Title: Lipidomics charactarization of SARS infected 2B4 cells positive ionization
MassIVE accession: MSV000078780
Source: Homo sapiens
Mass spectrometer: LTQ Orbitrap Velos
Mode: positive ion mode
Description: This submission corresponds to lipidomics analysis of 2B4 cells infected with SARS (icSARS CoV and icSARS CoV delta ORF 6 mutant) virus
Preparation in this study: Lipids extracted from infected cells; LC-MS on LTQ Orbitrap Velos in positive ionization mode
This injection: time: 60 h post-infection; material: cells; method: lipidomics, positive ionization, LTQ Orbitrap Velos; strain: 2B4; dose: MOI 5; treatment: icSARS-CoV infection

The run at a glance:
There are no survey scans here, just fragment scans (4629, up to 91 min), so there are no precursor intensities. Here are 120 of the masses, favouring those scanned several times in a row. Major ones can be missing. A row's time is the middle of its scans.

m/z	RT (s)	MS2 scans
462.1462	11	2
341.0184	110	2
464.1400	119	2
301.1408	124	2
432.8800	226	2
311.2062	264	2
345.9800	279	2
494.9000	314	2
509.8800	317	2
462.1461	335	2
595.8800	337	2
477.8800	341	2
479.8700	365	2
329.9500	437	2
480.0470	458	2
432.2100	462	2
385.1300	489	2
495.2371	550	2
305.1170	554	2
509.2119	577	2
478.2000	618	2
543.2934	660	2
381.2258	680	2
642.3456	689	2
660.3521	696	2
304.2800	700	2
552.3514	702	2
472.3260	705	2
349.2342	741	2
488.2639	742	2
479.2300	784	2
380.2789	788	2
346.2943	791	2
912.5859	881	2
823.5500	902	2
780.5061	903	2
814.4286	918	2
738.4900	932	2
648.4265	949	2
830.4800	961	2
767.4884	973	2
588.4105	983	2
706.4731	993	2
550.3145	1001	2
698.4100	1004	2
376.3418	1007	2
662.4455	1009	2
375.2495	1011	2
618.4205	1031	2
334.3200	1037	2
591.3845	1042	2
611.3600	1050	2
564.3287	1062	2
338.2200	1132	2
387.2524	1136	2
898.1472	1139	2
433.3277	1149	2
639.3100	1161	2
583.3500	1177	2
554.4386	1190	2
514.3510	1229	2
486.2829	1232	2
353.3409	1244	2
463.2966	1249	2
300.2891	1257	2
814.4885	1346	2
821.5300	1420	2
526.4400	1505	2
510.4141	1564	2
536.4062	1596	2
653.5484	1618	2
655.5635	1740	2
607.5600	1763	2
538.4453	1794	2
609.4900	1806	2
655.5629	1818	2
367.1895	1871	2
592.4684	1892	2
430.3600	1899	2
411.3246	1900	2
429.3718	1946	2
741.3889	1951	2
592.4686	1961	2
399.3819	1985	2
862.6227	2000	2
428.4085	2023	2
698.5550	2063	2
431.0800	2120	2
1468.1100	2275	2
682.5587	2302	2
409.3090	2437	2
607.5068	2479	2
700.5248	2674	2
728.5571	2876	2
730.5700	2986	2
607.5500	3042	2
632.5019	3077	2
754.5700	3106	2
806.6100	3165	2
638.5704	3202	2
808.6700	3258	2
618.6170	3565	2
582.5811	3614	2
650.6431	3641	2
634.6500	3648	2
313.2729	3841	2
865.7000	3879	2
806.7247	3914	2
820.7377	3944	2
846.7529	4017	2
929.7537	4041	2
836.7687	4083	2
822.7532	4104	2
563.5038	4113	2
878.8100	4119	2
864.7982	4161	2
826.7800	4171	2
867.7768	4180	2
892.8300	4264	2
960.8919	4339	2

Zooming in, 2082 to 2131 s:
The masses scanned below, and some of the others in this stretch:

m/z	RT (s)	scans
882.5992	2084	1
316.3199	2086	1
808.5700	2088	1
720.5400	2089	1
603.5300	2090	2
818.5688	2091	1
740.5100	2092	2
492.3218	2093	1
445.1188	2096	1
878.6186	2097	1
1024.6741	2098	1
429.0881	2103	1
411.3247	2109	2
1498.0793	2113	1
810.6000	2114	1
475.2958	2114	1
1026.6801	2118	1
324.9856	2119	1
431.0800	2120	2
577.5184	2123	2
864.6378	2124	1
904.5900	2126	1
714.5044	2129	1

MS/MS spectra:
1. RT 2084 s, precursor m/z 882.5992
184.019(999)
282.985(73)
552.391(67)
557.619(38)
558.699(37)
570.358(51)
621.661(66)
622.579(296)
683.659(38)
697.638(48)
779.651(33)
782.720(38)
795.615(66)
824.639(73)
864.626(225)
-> Best ion formula, uncertain: C52H85NO8P+. Much of the strong signal is not assigned to this ion.

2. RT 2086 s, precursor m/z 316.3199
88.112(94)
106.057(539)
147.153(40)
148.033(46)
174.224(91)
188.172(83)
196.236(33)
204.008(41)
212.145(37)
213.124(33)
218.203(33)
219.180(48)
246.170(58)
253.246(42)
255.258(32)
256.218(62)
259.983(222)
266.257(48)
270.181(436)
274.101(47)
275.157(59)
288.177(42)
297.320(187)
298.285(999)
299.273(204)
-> Best ion formula, uncertain: C19H42NO2+. This scan alone may not settle the call.

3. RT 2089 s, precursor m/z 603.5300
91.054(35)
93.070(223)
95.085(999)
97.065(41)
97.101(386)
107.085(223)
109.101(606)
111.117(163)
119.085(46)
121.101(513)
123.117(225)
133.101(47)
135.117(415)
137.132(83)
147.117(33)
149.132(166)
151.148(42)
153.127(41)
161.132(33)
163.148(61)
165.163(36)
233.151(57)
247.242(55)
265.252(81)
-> C39H71O4+; most likely C39H72O5 as [M+H-H2O]+. No structure assigned.
Peak formulas, by exact mass: 93.070 = C7H9+; 95.085 = C7H11+; 97.065 = C6H9O+; 97.101 = C7H13+; 107.085 = C8H11+; 109.101 = C8H13+; 111.117 = C8H15+; 119.085 = C9H11+; 121.101 = C9H13+; 123.117 = C9H15+; 133.101 = C10H13+; 135.117 = C10H15+; 137.132 = C10H17+; 149.132 = C11H17+; 151.148 = C11H19+; 153.127 = C10H17O+; 163.148 = C12H19+; 247.242 = C18H31+; 265.252 = C18H33O+

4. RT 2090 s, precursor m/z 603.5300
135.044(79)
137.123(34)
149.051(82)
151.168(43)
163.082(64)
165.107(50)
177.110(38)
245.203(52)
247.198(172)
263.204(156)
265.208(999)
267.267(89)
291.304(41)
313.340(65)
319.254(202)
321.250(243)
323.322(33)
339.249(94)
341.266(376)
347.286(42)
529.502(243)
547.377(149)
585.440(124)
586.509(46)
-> Best ion formula, uncertain: C39H71O4+. This scan alone may not settle the call. Much of the strong signal is not assigned to this ion.

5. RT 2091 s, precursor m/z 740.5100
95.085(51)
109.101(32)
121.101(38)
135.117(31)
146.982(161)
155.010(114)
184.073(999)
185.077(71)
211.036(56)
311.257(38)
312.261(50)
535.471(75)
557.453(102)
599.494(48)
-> Best ion formula, uncertain: C41H73NO8P+. The selected precursor is its M+2 isotope peak.

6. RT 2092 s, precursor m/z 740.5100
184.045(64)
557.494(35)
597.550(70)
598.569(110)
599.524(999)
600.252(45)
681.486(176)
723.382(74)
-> Best ion formula, uncertain: C41H73NO8P+. The selected precursor is its M+2 isotope peak.

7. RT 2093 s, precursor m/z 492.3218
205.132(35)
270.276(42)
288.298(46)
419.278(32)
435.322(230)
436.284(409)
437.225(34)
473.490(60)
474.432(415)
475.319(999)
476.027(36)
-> Best ion formula, uncertain: C28H47NO4P+. This ion alone may not settle the call.

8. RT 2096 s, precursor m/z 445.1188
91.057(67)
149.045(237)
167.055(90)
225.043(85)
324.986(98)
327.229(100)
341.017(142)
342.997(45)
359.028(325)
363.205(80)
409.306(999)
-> Likely siloxane background ion.

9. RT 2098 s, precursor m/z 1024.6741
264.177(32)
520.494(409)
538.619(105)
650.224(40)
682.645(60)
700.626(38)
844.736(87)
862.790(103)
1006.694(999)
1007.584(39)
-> Best ion formula, uncertain: C52H98NO18+. This scan alone may not settle the call. Much of the strong signal is not assigned to this ion.

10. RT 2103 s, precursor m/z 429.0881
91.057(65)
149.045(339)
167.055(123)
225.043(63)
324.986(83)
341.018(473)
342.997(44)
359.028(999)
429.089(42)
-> Likely siloxane background ion.

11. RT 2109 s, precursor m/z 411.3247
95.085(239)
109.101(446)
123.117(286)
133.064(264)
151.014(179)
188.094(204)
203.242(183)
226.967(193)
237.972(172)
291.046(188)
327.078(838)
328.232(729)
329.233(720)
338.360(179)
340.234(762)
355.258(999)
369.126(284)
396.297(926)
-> Best ion formula, uncertain: C28H43O2+. This scan alone may not settle the call.

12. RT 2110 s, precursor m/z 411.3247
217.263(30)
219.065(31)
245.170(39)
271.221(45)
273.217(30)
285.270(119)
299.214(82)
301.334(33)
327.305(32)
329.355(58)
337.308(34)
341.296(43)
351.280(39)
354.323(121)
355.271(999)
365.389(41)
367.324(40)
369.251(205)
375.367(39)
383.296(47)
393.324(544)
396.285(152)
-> Best ion formula, uncertain: C28H43O2+. This scan alone may not settle the call.

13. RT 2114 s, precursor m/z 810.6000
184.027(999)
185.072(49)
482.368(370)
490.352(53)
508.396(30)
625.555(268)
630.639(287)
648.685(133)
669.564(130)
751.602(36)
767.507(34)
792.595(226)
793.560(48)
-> Best ion formula, uncertain: C46H85NO8P+. This scan alone may not settle the call.

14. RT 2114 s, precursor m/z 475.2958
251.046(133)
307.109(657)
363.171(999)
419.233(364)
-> C28H44O4P+; most likely C28H43O4P as [M+H]+. No structure assigned. Likely class: Organic phosphoric acids and derivatives.
Peak formulas, by exact mass: 251.046 = C12H12O4P+; 307.109 = C16H20O4P+; 363.171 = C20H28O4P+; 419.233 = C24H36O4P+ loss of C4H8
Candidates for C28H43O4P [M+H]+, with the chance of each: bis(2,4-ditert-butylphenyl) hydrogen phosphate, CC(C)(C)c1ccc(OP(=O)(O)Oc2ccc(C(C)(C)C)cc2C(C)(C)C)c(C(C)(C)C)c1, p=36%; none of these, p=64%

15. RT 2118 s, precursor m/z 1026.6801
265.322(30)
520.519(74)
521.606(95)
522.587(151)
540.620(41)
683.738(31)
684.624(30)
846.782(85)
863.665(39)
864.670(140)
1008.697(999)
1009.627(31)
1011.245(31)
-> Best ion formula, uncertain: C52H98NO18+. The selected precursor is its M+2 isotope peak.

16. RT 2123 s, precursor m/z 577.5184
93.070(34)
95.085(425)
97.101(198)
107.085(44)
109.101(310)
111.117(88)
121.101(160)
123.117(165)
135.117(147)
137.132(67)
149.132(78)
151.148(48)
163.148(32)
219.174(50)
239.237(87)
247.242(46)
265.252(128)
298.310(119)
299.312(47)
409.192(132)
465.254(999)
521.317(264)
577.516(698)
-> Best ion formula, uncertain: C37H69O4+.
Peak formulas, by exact mass: 95.085 = C7H11+; 97.101 = C7H13+; 107.085 = C8H11+; 109.101 = C8H13+; 111.117 = C8H15+; 121.101 = C9H13+; 123.117 = C9H15+; 135.117 = C10H15+; 137.132 = C10H17+; 149.132 = C11H17+; 151.148 = C11H19+; 219.174 = C15H23O+; 239.237 = C16H31O+; 247.242 = C18H31+; 265.252 = C18H33O+; 577.516 = precursor

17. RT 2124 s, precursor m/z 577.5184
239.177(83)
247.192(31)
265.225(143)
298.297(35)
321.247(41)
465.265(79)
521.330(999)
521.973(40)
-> Best ion formula, uncertain: C37H69O4+. This scan alone may not settle the call. Much of the strong signal is not assigned to this ion.

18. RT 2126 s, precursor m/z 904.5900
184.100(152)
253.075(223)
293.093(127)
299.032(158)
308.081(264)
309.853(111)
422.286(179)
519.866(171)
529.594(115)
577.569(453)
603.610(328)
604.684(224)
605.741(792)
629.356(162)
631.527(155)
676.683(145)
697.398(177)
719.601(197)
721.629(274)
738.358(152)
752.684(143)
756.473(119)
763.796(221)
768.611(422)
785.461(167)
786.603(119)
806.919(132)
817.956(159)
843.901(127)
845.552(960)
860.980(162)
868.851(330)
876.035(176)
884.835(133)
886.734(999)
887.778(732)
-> Best ion formula, uncertain: C47H87NO13P+. This scan alone may not settle the call.

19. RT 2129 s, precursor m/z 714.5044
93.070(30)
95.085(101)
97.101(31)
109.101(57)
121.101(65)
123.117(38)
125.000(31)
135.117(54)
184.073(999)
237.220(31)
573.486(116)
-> Ion formula C39H73NO8P+; adduct and structure open. Likely class: Glycerophospholipids.
Peak formulas, by exact mass: 95.085 = C7H11+; 109.101 = C8H13+; 121.101 = C9H13+; 135.117 = C10H15+; 184.073 = C5H15NO4P+; 573.486 = C37H65O4+

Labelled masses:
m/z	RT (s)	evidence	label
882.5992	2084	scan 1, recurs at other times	tentatively C52H85NO8P+ (the spectrum may be mixed) (perhaps background, or a peak's tail)
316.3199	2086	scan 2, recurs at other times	tentatively C19H42NO2+ (perhaps background, or a peak's tail)
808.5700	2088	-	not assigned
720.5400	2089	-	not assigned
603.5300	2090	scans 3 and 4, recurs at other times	probably C39H72O5 [M+H-H2O]+ (perhaps background, or a peak's tail)
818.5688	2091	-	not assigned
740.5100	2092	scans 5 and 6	perhaps an isotope peak of C41H73NO8P+
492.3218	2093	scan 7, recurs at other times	tentatively C28H47NO4P+ (perhaps background, or a peak's tail)
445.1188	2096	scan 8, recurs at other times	probably a siloxane background ion (perhaps background, or a peak's tail)
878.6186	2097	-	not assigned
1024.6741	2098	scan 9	tentatively C52H98NO18+ (the spectrum may be mixed)
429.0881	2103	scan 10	probably a siloxane background ion
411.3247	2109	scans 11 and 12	tentatively C28H43O2+
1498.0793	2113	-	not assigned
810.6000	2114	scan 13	tentatively C46H85NO8P+
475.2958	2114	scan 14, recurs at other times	probably C28H43O4P [M+H]+ (perhaps background, or a peak's tail)
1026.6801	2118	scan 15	perhaps an isotope peak of C52H98NO18+
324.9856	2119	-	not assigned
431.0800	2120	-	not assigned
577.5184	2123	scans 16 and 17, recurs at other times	tentatively C37H69O4+ (perhaps background, or a peak's tail)
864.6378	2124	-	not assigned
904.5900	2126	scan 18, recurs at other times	tentatively C47H87NO13P+ (perhaps background, or a peak's tail)
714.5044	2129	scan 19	C39H73NO8P+